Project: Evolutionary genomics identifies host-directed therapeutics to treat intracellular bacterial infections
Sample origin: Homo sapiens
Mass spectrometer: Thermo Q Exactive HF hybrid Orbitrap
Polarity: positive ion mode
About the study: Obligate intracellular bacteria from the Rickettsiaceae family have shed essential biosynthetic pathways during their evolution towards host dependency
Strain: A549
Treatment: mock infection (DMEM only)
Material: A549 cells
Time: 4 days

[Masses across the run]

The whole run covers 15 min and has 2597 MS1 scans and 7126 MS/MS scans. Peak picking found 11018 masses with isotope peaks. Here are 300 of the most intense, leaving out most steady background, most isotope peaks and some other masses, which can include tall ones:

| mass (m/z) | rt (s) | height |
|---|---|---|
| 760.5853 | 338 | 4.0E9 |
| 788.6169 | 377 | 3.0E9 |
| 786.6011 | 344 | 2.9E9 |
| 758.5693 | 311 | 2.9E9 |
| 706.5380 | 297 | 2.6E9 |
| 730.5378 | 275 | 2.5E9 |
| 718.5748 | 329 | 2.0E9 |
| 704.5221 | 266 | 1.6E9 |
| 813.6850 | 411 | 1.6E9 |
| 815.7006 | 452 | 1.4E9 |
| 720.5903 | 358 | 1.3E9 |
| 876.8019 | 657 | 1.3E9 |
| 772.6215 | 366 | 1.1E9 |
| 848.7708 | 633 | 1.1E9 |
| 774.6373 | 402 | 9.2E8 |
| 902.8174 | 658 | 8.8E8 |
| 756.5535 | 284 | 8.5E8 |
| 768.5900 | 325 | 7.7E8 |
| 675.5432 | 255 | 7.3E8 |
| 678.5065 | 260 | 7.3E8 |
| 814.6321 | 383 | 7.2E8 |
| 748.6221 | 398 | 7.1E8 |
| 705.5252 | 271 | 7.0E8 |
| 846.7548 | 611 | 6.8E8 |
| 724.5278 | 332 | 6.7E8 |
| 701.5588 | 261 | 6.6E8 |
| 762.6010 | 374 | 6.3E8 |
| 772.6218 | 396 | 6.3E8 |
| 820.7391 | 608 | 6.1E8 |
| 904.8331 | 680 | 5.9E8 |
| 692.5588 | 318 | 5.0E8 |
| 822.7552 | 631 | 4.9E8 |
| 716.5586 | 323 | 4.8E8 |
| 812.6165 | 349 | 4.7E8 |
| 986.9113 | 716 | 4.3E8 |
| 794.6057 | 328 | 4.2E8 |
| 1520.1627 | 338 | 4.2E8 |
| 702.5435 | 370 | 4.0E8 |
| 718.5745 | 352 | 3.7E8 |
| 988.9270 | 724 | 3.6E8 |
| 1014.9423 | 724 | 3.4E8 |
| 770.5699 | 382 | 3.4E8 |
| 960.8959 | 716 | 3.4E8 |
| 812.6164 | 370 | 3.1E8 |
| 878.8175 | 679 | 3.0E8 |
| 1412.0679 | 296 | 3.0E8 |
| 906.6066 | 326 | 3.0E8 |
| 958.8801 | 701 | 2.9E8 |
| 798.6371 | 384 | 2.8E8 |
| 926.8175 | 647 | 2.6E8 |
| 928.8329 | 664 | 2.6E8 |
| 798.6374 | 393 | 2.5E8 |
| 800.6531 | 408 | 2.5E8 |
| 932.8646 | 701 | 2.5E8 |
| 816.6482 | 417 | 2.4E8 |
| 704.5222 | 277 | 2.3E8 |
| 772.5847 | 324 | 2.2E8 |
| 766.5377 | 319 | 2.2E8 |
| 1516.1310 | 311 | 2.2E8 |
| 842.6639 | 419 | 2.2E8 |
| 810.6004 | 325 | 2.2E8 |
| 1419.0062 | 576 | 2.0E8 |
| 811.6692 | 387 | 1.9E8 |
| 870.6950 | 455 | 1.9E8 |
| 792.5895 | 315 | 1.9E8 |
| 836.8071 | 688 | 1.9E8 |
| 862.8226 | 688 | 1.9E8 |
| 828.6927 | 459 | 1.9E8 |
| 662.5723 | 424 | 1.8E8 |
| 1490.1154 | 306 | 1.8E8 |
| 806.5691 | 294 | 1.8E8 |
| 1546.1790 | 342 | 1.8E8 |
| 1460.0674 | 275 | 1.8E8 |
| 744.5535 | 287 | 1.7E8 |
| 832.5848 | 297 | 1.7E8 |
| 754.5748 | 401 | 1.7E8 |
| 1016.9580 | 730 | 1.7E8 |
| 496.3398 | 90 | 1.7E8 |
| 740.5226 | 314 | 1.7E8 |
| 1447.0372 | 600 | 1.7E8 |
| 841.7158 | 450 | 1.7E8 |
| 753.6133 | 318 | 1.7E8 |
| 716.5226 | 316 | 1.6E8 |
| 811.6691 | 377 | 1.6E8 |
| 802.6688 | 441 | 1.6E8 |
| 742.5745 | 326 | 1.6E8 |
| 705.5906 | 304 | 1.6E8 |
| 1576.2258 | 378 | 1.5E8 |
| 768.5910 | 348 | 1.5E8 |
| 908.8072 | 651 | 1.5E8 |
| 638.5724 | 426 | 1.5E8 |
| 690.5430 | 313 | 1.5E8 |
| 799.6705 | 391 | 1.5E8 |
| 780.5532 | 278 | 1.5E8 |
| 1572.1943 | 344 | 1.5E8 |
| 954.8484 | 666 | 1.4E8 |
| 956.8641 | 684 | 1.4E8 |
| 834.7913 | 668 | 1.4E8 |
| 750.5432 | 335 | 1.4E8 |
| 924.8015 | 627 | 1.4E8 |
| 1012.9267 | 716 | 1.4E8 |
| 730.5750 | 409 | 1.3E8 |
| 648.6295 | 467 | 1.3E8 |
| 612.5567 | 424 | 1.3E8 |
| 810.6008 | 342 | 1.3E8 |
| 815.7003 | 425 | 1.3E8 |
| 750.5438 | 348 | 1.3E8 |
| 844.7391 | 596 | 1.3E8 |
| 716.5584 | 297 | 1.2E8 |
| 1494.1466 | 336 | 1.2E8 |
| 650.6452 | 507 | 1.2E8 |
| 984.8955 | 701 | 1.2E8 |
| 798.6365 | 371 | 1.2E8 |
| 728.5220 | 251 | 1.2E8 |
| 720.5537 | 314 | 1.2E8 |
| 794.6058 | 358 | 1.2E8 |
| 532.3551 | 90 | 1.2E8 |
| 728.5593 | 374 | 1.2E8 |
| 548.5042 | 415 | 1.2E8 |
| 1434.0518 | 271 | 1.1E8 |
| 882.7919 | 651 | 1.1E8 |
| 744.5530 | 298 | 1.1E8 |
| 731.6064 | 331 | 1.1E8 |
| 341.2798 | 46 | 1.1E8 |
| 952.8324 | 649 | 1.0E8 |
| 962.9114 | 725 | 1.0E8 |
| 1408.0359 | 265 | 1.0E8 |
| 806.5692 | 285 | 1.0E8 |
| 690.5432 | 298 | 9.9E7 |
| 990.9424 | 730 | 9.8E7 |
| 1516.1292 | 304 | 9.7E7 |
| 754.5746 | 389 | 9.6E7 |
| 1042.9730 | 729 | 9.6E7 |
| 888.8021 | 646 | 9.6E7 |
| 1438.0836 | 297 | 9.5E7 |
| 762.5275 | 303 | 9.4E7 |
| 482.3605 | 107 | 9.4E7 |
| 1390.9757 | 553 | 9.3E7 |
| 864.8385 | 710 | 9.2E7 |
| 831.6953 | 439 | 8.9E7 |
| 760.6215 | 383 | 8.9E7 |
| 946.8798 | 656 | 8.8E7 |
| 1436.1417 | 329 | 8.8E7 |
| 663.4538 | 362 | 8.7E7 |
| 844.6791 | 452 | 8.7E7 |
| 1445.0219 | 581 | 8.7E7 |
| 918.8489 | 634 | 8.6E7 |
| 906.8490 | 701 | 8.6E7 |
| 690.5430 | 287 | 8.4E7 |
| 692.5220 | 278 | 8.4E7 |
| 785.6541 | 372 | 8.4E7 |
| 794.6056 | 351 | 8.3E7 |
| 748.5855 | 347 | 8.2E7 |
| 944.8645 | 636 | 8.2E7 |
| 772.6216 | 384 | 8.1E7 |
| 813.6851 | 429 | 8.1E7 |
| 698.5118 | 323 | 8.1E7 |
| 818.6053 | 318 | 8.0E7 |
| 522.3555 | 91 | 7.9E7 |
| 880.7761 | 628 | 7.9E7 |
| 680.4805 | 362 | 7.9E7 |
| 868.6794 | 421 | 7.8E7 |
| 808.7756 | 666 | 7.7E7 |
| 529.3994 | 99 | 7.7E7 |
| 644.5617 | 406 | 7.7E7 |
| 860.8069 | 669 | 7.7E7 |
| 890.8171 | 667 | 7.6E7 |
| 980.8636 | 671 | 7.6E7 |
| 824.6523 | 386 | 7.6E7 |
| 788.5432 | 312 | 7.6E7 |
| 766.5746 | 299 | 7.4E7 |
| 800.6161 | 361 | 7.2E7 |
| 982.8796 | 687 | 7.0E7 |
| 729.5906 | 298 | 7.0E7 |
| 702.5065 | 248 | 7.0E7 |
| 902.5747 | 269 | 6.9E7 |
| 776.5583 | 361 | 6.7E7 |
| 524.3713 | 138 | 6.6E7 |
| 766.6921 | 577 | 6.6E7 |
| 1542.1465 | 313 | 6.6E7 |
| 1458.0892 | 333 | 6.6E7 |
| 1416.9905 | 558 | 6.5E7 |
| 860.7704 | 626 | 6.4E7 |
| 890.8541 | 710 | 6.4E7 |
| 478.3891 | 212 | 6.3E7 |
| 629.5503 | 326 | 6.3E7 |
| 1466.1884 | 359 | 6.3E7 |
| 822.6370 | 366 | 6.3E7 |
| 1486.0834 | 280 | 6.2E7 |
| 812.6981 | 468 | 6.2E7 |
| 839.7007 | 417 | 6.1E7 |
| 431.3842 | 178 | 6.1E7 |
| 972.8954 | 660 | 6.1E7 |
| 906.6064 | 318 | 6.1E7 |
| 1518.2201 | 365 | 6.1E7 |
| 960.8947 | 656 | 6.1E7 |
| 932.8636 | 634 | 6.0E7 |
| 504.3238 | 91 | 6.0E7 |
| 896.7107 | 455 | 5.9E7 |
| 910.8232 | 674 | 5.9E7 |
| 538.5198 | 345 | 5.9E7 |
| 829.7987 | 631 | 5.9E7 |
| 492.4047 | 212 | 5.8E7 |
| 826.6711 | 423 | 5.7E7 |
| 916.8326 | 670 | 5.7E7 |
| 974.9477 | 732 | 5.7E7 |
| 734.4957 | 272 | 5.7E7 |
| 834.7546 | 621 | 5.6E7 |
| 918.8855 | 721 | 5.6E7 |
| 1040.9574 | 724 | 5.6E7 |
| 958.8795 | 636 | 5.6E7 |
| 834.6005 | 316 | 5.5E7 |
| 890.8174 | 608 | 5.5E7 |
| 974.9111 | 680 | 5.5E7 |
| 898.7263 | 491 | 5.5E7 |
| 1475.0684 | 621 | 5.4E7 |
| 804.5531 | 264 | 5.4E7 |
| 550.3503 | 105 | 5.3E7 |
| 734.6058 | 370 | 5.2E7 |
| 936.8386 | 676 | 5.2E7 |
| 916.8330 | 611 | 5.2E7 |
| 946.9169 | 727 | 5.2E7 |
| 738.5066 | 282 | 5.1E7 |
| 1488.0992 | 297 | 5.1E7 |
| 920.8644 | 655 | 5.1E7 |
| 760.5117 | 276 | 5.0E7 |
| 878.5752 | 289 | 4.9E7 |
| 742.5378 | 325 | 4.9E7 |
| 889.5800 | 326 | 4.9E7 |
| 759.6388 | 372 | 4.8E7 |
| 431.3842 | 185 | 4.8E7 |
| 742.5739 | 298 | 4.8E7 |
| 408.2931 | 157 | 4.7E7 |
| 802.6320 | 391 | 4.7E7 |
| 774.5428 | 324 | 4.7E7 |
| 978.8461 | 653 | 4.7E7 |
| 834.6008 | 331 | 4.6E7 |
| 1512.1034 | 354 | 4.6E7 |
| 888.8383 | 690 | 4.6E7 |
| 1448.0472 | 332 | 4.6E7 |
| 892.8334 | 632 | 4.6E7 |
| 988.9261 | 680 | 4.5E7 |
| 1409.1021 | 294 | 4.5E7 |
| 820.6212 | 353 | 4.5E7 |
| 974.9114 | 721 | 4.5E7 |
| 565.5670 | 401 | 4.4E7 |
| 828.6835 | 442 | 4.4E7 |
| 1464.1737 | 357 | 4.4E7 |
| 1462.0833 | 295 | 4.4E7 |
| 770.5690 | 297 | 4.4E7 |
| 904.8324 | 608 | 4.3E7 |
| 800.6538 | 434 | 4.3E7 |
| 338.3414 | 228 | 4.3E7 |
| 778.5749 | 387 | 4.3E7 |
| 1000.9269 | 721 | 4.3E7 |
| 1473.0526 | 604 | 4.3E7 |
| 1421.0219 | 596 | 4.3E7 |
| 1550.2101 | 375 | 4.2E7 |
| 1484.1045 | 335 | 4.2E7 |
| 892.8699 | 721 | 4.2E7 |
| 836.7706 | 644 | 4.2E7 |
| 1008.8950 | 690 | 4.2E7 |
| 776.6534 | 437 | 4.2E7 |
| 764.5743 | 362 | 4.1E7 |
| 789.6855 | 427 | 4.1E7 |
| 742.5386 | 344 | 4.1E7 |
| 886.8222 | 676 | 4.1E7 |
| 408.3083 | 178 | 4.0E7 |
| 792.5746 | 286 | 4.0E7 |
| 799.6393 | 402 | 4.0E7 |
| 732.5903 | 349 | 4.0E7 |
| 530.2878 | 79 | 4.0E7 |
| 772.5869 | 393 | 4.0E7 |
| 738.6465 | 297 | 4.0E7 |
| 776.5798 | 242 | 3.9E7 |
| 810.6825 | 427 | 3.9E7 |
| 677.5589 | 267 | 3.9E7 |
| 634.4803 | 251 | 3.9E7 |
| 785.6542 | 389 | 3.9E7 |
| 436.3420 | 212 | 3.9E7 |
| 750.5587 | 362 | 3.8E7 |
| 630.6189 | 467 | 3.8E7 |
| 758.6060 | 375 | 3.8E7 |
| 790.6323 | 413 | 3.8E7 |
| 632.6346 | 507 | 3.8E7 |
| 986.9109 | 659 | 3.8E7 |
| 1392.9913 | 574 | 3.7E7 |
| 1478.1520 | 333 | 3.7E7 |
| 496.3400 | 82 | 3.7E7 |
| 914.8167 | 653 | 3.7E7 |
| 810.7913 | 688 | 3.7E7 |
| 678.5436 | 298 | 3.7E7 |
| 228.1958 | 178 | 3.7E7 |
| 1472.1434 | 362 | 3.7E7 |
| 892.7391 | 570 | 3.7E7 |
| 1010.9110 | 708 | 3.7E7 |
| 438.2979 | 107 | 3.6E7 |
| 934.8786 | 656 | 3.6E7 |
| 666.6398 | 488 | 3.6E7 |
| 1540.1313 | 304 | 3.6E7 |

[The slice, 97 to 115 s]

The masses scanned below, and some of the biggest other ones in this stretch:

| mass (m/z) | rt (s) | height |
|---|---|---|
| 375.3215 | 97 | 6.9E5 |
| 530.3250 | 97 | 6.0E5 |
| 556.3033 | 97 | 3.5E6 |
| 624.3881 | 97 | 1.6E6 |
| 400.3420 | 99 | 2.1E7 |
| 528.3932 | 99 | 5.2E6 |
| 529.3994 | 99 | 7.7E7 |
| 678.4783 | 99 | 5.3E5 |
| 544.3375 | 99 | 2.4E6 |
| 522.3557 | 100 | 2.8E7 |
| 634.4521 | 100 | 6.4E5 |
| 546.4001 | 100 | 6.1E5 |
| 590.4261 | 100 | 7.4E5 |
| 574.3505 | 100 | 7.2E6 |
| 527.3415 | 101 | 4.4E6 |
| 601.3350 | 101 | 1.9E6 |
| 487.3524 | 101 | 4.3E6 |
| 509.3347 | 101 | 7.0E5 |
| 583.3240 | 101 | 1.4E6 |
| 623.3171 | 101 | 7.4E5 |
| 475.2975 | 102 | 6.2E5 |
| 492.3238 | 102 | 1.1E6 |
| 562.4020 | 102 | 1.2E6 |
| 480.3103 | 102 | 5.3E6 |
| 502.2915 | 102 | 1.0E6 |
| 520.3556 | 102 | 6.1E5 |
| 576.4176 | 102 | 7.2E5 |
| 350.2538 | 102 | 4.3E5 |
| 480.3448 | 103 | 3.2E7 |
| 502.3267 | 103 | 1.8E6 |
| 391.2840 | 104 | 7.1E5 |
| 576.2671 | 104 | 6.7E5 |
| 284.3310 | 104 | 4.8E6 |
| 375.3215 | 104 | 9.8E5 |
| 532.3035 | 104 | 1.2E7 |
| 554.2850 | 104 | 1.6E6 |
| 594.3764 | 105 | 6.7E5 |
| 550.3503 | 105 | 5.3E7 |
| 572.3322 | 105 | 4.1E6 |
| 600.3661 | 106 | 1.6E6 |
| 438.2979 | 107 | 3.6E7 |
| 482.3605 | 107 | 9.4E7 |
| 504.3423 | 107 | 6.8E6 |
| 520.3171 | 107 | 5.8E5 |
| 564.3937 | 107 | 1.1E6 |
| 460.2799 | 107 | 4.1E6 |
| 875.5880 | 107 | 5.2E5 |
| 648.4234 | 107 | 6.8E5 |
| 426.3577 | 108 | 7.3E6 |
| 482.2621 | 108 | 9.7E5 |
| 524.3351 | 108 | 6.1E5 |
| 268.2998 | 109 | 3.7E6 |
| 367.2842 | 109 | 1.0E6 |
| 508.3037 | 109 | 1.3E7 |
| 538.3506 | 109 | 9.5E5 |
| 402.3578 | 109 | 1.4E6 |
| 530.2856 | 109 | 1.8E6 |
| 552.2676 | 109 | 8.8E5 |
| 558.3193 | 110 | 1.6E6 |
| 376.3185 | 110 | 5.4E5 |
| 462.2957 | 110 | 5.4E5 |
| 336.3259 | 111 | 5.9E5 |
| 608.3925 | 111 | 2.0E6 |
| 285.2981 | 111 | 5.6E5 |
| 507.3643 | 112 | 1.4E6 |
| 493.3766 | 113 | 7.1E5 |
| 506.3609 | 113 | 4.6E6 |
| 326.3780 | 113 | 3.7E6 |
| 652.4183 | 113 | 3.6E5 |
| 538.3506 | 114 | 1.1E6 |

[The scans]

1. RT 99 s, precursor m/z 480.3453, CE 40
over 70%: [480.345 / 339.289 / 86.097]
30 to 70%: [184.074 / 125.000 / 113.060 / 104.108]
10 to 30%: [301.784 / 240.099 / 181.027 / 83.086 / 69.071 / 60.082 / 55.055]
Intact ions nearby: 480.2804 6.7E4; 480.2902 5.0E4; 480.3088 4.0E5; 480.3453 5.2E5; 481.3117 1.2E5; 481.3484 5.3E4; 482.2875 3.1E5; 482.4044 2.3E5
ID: Ion formula C24H51NO6P+; adduct and structure open. Class: Glycerophospholipids.
Assigned peaks: 55.055: C4H7+ | 60.082: C3H10N+ | 69.071: C5H9+ | 83.086: C6H11+ | 86.097: C5H12N+ | 104.108: C5H14NO+ | 113.060: C6H9O2+ | 125.000: C2H6O4P+ | 181.027: C5H10O5P+ | 184.074: C5H15NO4P+ | 480.345: C24H51NO6P+ (precursor)

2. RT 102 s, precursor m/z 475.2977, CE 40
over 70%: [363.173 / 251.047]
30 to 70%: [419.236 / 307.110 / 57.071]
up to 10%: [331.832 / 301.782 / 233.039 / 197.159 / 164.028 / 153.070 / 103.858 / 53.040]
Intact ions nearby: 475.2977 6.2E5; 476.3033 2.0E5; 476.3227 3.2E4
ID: Ion formula C28H44O4P+; adduct and structure open.

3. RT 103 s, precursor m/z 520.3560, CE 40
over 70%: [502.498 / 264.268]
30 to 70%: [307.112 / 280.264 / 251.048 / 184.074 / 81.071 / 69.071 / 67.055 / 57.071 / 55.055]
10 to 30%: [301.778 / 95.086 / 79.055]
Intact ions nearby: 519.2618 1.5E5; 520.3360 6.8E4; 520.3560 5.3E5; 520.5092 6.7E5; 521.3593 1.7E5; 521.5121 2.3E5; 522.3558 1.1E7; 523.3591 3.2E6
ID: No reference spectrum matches. Formula: undetermined. Low-mass fragments fit 95.086 C7H11+, 81.071 C6H9+, 79.055 C6H7+, 69.071 C5H9+, 67.055 C5H7+. The spectrum may be mixed.

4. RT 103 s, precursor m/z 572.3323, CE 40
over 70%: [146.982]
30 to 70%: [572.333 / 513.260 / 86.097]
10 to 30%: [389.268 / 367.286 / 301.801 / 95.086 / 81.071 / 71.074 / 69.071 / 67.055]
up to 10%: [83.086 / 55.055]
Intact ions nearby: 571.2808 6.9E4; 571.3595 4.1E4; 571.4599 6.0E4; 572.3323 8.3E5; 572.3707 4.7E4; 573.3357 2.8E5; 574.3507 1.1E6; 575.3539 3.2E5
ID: Lipid PC 19:1 (C27H52NO8P, [M+Na]+); chains and positions are not fixed.
Assigned peaks: 55.055: C4H7+ | 67.055: C5H7+ | 69.071: C5H9+ | 81.071: C6H9+ | 83.086: C6H11+ | 86.097: C5H12N+ | 95.086: C7H11+ | 146.982: C2H5NaO4P+ | 367.286: C22H39O4+ | 389.268: C22H38NaO4+ | 572.333: C27H52NNaO8P+ (precursor)

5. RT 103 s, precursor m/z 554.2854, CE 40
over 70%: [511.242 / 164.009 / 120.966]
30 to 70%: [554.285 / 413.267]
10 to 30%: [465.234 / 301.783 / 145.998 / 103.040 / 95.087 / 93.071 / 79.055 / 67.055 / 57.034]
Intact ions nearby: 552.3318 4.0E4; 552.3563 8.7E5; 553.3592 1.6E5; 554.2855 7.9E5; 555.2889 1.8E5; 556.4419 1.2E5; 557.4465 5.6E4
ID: Best ion formula, uncertain: C26H46NNaO8P+.
Assigned peaks: 57.034: C3H5O+ | 67.055: C5H7+ | 79.055: C6H7+ | 93.071: C7H9+ | 95.087: C7H11+ | 103.040: C4H7O3+ | 164.009: C2H8NNaO4P+ | 413.267: C24H38NaO4+ | 554.285: C26H46NNaO8P+ (precursor)

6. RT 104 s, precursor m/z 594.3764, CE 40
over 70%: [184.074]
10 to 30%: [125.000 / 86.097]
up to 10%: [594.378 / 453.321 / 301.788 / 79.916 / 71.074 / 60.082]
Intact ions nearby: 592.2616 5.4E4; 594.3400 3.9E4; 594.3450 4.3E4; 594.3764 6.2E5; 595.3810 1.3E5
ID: Probably PC 21:1;O, C29H57NO9P, as [M]+.
Assigned peaks: 60.082: C3H10N+ | 86.097: C5H12N+ | 125.000: C2H6O4P+ | 184.074: C5H15NO4P+ | 594.378: C29H57NO9P+ (precursor)

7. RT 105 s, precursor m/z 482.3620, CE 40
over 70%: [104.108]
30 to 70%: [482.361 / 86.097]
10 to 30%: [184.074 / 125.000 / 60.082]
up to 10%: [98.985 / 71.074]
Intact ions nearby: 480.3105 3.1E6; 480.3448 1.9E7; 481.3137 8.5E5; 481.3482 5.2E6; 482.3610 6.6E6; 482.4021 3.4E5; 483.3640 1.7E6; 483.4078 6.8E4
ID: C24H52NO6P, seen as [M+H]+: LPC O-16:0.
Assigned peaks: 60.082: C3H10N+ | 86.097: C5H12N+ | 104.108: C5H14NO+ | 125.000: C2H6O4P+ | 184.074: C5H15NO4P+ | 482.361: C24H53NO6P+ (precursor)

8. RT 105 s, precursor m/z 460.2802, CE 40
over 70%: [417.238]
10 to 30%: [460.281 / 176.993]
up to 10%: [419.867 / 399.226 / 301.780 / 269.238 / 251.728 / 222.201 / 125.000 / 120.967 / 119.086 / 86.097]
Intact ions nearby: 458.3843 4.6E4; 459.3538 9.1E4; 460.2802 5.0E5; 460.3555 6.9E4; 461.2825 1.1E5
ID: Ion formula C21H44NNaO6P+; adduct and structure open. A better scan would help confirm this.

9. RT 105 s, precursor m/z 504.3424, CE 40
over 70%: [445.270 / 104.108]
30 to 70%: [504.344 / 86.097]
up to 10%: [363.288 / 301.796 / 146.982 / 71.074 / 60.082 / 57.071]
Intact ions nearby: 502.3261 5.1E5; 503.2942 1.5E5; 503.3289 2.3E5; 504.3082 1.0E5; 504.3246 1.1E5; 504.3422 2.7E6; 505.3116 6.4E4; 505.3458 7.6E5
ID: Appears at about the same time as scan 7, and the two masses fit one molecule, C24H52NO6P, as [M+H]+ there and [M+Na]+ here. Tentatively the lipid LPC O-16:0 (C24H52NO6P, [M+Na]+).
Assigned peaks: 60.082: C3H10N+ | 86.097: C5H12N+ | 104.108: C5H14NO+ | 146.982: C2H5NaO4P+ | 504.344: C24H52NNaO6P+ (precursor)

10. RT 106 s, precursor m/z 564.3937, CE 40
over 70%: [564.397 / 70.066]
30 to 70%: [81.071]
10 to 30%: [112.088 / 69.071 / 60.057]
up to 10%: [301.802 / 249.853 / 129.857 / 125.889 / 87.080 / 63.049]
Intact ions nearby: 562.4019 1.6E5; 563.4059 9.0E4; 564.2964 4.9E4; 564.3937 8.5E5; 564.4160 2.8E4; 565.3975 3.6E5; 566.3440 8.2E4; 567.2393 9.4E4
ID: Best ion formula, uncertain: C30H54N5O3S+. A better scan would help confirm this.
Assigned peaks: 69.071: C5H9+ | 70.066: C4H8N+ | 81.071: C6H9+ | 87.080: C5H11O+ | 112.088: C5H10N3+ | 564.397: C30H54N5O3S+ (precursor)

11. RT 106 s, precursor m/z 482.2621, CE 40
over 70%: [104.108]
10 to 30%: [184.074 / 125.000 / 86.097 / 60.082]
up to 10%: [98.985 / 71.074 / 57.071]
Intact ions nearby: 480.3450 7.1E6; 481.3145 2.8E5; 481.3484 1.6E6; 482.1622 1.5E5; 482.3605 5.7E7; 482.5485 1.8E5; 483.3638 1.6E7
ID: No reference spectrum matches. Tentative formulas, best first: C25H37N3NaO5+ 0.32. Low-mass fragments fit 104.108 C5H14NO+, 86.097 C5H12N+, 60.082 C3H10N+. The spectrum may be mixed.

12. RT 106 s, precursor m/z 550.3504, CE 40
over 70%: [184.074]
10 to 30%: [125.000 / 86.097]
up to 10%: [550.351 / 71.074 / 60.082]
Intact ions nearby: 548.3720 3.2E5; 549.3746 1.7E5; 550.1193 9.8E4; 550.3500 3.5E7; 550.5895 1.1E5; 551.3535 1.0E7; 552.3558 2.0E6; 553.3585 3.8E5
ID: Comes out with scan 4, and together they fit one molecule, C27H52NO8P, as [M+Na]+ there and [M+H]+ here. That would make the ion C27H53NO8P+.
Assigned peaks: 60.082: C3H10N+ | 86.097: C5H12N+ | 125.000: C2H6O4P+ | 184.074: C5H15NO4P+ | 550.351: C27H53NO8P+ (precursor)

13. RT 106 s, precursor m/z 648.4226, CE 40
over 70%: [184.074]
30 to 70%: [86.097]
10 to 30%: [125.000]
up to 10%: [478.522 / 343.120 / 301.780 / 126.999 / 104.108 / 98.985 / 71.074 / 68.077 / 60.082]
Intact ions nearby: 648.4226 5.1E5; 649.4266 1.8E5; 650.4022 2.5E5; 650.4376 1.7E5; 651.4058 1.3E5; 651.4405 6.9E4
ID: Best ion formula, uncertain: C33H63NO9P+.
Assigned peaks: 60.082: C3H10N+ | 86.097: C5H12N+ | 125.000: C2H6O4P+ | 184.074: C5H15NO4P+

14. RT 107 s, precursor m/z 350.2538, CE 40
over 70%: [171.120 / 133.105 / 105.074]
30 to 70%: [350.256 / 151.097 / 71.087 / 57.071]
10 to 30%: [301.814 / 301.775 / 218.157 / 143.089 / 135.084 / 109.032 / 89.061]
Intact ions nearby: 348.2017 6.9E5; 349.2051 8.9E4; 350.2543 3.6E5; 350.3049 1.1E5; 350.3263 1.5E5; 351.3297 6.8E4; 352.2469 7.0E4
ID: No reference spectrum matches. Formula: undetermined. Low-mass fragments fit 89.061 C4H9O2+, 71.087 C5H11+.

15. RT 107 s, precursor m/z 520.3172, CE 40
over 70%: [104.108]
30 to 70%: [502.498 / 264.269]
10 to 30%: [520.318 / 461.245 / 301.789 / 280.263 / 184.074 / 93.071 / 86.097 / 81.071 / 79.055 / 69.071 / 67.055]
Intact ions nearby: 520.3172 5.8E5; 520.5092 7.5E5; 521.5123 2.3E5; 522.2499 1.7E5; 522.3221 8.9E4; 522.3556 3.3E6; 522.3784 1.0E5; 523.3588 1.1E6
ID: Comes out with scan 7, and together they fit one molecule, C24H52NO6P, as [M+H]+ there and [M+K]+ here. The ion is then C24H52KNO6P+.
Assigned peaks: 67.055: C5H7+ | 69.071: C5H9+ | 79.055: C6H7+ | 81.071: C6H9+ | 86.097: C5H12N+ | 93.071: C7H9+ | 104.108: C5H14NO+ | 264.269: C18H34N+ | 461.245: C21H43KO6P+ (C3H9N lost) | 520.318: C24H52KNO6P+ (precursor)

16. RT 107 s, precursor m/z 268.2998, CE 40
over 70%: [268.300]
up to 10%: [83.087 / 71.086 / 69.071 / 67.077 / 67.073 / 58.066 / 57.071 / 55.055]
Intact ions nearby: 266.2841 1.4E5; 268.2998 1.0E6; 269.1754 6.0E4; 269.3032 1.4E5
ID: Ion formula C18H38N+; adduct and structure open. Class: Organonitrogen compounds.
Assigned peaks: 55.055: C4H7+ | 57.071: C4H9+ | 58.066: C3H8N+ | 69.071: C5H9+ | 71.086: C5H11+ | 83.087: C6H11+ | 268.300: C18H38N+ (precursor)
Chance of each structure for C18H37N [M+H]+: N,N-dimethylhexadec-4-en-1-amine, CCCCCCCCCCCC=CCCCN(C)C, p=0.13 | other, p=0.87

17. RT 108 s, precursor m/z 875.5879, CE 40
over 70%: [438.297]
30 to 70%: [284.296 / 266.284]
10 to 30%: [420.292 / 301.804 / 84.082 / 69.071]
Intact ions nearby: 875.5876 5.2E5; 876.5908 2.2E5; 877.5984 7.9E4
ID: Comes out with scan 8, and together they fit one molecule, C21H44NO6P, as [M+Na]+ there and [2M+H]+ here. Tentatively the lipid LPE O-16:1 (C21H44NO6P, [2M+H]+). This ion alone may not settle the call.
Assigned peaks: 69.071: C5H9+ | 84.082: C5H10N+ | 284.296: C18H38NO+ | 420.292: C28H38NO2+

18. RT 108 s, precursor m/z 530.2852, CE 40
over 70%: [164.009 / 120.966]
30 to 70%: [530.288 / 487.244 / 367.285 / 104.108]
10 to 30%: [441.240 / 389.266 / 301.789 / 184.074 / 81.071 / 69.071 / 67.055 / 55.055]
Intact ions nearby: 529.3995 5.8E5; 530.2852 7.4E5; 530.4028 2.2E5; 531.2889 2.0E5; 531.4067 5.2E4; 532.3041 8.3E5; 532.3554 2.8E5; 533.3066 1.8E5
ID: Ion formula C24H46NNaO8P+; adduct and structure open. Class: Glycerophospholipids.
Assigned peaks: 55.055: C4H7+ | 67.055: C5H7+ | 69.071: C5H9+ | 81.071: C6H9+ | 104.108: C5H14NO+ | 164.009: C2H8NNaO4P+ | 367.285: C20H40NaO4+ | 441.240: C21H39NaO6P+ (C3H7NO2 lost) | 530.288: C24H46NNaO8P+ (precursor)

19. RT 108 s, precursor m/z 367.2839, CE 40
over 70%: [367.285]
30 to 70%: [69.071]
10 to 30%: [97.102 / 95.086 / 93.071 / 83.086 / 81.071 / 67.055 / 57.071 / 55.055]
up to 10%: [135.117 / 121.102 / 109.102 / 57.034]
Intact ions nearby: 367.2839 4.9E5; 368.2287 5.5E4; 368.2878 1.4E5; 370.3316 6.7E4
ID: Comes out with scan 18, whose fragments include this mass, so it may be a piece broken off in the ion source. Going by this scan only: Ion formula C22H39O4+; adduct and structure open. Possibly formed in the source.
Assigned peaks: 55.055: C4H7+ | 57.034: C3H5O+ | 57.071: C4H9+ | 67.055: C5H7+ | 69.071: C5H9+ | 81.071: C6H9+ | 83.086: C6H11+ | 93.071: C7H9+ | 95.086: C7H11+ | 97.102: C7H13+ | 109.102: C8H13+ | 121.102: C9H13+ | 135.117: C10H15+ | 367.285: C22H39O4+ (precursor)

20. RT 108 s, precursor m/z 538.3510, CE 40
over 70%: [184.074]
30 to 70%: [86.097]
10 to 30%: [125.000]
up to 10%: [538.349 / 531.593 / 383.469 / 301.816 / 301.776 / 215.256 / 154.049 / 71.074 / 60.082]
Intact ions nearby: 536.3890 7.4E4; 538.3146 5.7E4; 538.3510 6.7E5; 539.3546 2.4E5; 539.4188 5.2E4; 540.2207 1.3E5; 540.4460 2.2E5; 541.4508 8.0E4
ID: Ion C26H53NO8P+, likely [M+H]+ of C26H52NO8P; structure open. Class: Glycerophospholipids.
Assigned peaks: 60.082: C3H10N+ | 86.097: C5H12N+ | 125.000: C2H6O4P+ | 184.074: C5H15NO4P+ | 538.349: C26H53NO8P+ (precursor)

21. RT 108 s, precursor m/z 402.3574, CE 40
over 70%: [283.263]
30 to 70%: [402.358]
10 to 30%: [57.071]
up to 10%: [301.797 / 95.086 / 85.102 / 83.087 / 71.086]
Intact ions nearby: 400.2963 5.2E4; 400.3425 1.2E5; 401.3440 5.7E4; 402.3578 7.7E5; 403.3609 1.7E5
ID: Best ion formula, uncertain: C23H48NO4+. A better scan would help confirm this.

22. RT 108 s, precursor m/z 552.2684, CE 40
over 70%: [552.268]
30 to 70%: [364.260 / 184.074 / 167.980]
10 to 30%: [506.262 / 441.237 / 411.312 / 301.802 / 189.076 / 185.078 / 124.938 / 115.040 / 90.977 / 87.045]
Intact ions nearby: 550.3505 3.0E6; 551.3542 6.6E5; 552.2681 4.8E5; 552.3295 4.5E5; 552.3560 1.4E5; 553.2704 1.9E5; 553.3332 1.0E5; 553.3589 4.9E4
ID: Comes out with scan 18, and the two masses fit one molecule, C24H46NO8P, as [M+Na]+ there and [M+2Na-H]+ here. Going by this scan only: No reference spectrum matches. Formula: undetermined. Low-mass fragments fit 115.040 C5H7O3+, 87.045 C4H7O2+. The spectrum may be mixed.

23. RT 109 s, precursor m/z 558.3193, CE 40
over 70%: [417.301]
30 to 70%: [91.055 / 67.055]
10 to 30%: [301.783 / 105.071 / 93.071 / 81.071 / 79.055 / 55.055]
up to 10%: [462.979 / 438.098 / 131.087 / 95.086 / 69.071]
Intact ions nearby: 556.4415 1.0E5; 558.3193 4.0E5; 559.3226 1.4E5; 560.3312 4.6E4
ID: Ion formula C28H49NO8P+; adduct and structure open.
Assigned peaks: 55.055: C4H7+ | 67.055: C5H7+ | 69.071: C5H9+ | 79.055: C6H7+ | 81.071: C6H9+ | 91.055: C7H7+ | 93.071: C7H9+ | 95.086: C7H11+ | 105.071: C8H9+ | 131.087: C10H11+

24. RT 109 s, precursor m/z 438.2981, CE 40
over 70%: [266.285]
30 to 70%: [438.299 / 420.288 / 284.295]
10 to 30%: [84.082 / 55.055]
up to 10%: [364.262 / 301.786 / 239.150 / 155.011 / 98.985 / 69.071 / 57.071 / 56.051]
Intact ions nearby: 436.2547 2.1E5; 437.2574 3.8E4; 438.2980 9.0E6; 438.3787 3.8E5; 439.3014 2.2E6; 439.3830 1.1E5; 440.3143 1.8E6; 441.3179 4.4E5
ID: Comes out with scan 17, and the two masses fit one molecule, C21H44NO6P, as [2M+H]+ there and [M+H]+ here. That would make the ion C21H45NO6P+.

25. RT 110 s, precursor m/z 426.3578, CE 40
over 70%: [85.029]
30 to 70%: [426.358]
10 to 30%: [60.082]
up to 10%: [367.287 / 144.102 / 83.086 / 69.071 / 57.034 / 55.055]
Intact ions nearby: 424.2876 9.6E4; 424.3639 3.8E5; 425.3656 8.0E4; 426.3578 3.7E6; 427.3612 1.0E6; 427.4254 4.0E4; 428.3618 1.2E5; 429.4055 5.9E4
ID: Ion formula C25H48NO4+; adduct and structure open.
Assigned peaks: 60.082: C3H10N+ | 85.029: C4H5O2+ | 426.358: C25H48NO4+ (precursor)

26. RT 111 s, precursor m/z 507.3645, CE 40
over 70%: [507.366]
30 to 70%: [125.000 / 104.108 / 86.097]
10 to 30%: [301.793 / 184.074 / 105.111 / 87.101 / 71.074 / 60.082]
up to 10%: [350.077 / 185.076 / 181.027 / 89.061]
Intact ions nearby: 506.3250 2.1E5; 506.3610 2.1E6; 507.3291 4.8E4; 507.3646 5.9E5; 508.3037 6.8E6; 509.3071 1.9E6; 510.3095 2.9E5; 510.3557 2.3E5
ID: Probably LPC O-18:2, C26H52NO6P, as [M+H]+. What was isolated is the M+1 isotope of that ion.

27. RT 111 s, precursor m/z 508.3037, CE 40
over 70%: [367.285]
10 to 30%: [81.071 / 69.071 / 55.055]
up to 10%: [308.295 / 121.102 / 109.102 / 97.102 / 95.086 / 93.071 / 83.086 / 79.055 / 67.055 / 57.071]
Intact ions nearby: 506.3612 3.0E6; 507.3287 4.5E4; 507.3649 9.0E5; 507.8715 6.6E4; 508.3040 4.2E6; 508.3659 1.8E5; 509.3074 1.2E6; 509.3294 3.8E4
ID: Comes out with scan 18, and together they fit one molecule, C24H46NO8P, as [M+Na]+ there and [M+H]+ here. The ion is then C24H47NO8P+.

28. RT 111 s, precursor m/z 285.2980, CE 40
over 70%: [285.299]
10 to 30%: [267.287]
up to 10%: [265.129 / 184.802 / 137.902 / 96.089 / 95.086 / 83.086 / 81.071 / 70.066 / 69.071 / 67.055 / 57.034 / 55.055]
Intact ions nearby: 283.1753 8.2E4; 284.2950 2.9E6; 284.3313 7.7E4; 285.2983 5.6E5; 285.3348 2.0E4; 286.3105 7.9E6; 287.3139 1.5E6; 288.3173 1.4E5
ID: Best ion formula, uncertain: C18H38NO+. What was isolated is the M+1 isotope of that ion.

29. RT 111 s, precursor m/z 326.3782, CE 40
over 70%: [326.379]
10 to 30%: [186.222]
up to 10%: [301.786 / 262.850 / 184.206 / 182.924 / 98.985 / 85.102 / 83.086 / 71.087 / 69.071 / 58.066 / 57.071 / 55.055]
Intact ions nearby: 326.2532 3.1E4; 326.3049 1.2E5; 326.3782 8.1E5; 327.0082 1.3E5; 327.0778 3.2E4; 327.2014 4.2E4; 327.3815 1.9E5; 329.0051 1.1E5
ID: [M]+ of C22H48N: Didecyl-dimethylammonium, CCCCCCCCCC[N+](C)(C)CCCCCCCCCC, or an isomer much like it.
Assigned peaks: 55.055: C4H7+ | 57.071: C4H9+ | 58.066: C3H8N+ | 69.071: C5H9+ | 71.087: C5H11+ | 83.086: C6H11+ | 85.102: C6H13+ | 184.206: C12H26N+ | 186.222: C12H28N+ | 326.379: C22H48N+ (precursor)

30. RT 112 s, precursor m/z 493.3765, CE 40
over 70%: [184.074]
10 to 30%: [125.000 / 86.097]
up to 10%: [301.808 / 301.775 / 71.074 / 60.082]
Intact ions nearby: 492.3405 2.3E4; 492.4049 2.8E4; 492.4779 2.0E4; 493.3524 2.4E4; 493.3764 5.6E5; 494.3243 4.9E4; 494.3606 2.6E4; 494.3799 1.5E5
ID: Best ion formula, uncertain: C25H54N2O5P+.
Assigned peaks: 60.082: C3H10N+ | 86.097: C5H12N+ | 125.000: C2H6O4P+ | 184.074: C5H15NO4P+
Chance of each structure for C25H53N2O5P [M+H]+: CCCCCCCCCCCCCCCCCC(=O)NCCOP(=O)([O-])OCC[N+](C)(C)C, p=0.26 | CCCCCCCCCCCCCC(=O)NC(CCCC)COP(=O)([O-])OCC[N+](C)(C)C, p=0.10 | other, p=0.64

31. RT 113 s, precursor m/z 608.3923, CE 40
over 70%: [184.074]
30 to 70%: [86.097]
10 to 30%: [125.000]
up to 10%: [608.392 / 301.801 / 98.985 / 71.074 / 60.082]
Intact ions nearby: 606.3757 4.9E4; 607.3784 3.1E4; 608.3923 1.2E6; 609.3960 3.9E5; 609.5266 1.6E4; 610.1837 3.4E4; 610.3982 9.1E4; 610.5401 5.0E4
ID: Tentatively the lipid PC 22:1;O (C30H58NO9P, [M+H]+).
Assigned peaks: 60.082: C3H10N+ | 86.097: C5H12N+ | 125.000: C2H6O4P+ | 184.074: C5H15NO4P+ | 608.392: C30H59NO9P+ (precursor)

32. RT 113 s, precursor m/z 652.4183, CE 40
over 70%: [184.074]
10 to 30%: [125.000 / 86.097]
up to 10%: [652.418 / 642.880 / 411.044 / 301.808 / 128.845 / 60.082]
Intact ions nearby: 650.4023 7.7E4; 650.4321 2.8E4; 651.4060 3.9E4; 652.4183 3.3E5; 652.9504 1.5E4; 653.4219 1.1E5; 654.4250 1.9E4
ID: Ion formula C32H63NO10P+; adduct and structure open. Class: Glycerophospholipids.
Assigned peaks: 60.082: C3H10N+ | 86.097: C5H12N+ | 125.000: C2H6O4P+ | 184.074: C5H15NO4P+ | 652.418: C32H63NO10P+ (precursor)

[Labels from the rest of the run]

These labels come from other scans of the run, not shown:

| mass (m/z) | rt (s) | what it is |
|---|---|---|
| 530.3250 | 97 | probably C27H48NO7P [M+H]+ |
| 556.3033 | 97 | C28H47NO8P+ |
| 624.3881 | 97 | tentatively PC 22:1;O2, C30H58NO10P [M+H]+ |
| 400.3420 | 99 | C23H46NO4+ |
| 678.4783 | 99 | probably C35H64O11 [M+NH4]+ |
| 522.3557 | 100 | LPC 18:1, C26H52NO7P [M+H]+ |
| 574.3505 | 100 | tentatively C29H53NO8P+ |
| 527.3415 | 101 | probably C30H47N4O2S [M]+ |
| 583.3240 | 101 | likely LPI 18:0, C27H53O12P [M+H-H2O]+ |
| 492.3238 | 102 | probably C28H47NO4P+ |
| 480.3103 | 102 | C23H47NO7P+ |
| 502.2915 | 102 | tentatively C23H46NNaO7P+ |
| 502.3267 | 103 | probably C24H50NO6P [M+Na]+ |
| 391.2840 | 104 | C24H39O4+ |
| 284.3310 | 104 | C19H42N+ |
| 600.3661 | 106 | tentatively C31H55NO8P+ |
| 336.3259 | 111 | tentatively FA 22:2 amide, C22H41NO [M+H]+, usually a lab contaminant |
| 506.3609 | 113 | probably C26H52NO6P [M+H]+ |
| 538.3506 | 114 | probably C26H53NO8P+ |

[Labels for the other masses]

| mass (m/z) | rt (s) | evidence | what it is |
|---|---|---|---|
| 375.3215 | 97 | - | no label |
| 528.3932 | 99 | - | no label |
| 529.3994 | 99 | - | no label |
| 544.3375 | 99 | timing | probably [M+Na]+ of the molecule that gives 522.3557 (LPC 18:1) |
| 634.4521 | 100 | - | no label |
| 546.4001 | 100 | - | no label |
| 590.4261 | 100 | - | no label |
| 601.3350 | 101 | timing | probably [M+H]+ of the molecule that gives 583.3240 (likely LPI 18:0) |
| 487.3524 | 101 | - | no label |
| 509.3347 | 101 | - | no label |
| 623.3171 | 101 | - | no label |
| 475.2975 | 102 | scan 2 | probably C28H44O4P+ |
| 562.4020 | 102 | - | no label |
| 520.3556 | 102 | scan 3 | no label |
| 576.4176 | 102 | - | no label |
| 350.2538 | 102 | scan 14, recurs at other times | no label (perhaps background, or a peak's tail) |
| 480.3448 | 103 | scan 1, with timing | probably [M+H]+ of the molecule that gives 502.3267 (C24H50NO6P) |
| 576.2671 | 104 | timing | probably [M+2Na-H]+ of the molecule that gives 554.2850 (tentatively C26H46NO8P) |
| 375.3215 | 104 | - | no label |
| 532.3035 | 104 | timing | probably [M+H]+ of the molecule that gives 554.2850 (tentatively C26H46NO8P) |
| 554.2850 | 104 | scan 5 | tentatively C26H46NNaO8P+, which with 532.3035 and 576.2671 fits [M+Na]+ of C26H46NO8P |
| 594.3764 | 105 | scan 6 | likely PC 21:1;O, C29H57NO9P [M]+ |
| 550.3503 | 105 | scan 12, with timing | probably [M+H]+ of the molecule that gives 572.3322 (PC 19:1) |
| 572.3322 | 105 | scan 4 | PC 19:1, C27H52NO8P [M+Na]+ |
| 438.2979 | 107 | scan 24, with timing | probably [M+H]+ of the molecule that gives 875.5880 (tentatively LPE O-16:1) |
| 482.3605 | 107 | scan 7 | putatively LPC O-16:0, C24H52NO6P [M+H]+ |
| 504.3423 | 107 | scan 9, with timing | probably [M+Na]+ of the molecule that gives 482.3605 (putatively LPC O-16:0) |
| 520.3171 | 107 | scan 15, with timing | probably [M+K]+ of the molecule that gives 482.3605 (putatively LPC O-16:0) |
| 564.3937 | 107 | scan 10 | tentatively C30H54N5O3S+ |
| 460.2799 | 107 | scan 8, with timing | probably [M+Na]+ of the molecule that gives 875.5880 (tentatively LPE O-16:1) |
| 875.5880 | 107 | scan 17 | tentatively LPE O-16:1, C21H44NO6P [2M+H]+ |
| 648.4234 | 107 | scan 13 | tentatively C33H63NO9P+ |
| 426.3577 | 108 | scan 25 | C25H48NO4+ |
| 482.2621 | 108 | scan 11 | no label |
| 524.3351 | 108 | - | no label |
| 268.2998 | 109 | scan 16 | C18H38N+ |
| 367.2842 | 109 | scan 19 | C22H39O4+ |
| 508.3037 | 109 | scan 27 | probably C24H47NO8P+, which with 530.2856 and 552.2676 fits [M+H]+ of C24H46NO8P |
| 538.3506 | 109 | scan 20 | probably C26H52NO8P [M+H]+ |
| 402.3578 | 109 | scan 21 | tentatively C23H48NO4+ |
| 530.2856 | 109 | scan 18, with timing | probably [M+Na]+ of the molecule that gives 508.3037 (C24H46NO8P) |
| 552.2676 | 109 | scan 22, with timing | probably [M+2Na-H]+ of the molecule that gives 508.3037 (C24H46NO8P) |
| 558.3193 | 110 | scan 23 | C28H49NO8P+ |
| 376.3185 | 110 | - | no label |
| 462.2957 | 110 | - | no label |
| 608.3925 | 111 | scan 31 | tentatively PC 22:1;O, C30H58NO9P [M+H]+ |
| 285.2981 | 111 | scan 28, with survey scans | probably an isotope peak of 284.2948 |
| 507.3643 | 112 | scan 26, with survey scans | probably an isotope peak of 506.3609 |
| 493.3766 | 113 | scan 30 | tentatively C25H54N2O5P+ |
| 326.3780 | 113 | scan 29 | Didecyl-dimethylammonium or an isomer, C22H48N [M]+, usually a lab contaminant |
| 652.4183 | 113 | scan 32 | C32H63NO10P+ |

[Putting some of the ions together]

- At 100 s, 2 masses probably come from one molecule, LPC 18:1 (C26H52NO7P): 522.3557 [M+H]+ and 544.3375 [M+Na]+.
- At 101 s, 2 masses probably come from one molecule, likely LPI 18:0 (C27H53O12P): 583.3240 [M+H-H2O]+ and 601.3350 [M+H]+.
- At 103 s, 2 masses probably come from one molecule, C24H50NO6P: 502.3267 [M+Na]+ and 480.3448 [M+H]+.
- At 104 s, 3 masses probably come from one molecule, C26H46NO8P: 554.2850 [M+Na]+, 532.3035 [M+H]+ and 576.2671 [M+2Na-H]+.
- At 105 s, 2 masses probably come from one molecule, PC 19:1 (C27H52NO8P): 572.3322 [M+Na]+ and 550.3503 [M+H]+.
- At 107 s, 3 masses probably come from one molecule, putatively LPC O-16:0 (C24H52NO6P): 482.3605 [M+H]+, 504.3423 [M+Na]+ and 520.3171 [M+K]+.
- At 107 s, 3 masses probably come from one molecule, tentatively LPE O-16:1 (C21H44NO6P): 875.5880 [2M+H]+, 438.2979 [M+H]+ and 460.2799 [M+Na]+.
- At 109 s, 3 masses probably come from one molecule, C24H46NO8P: 508.3037 [M+H]+, 530.2856 [M+Na]+ and 552.2676 [M+2Na-H]+.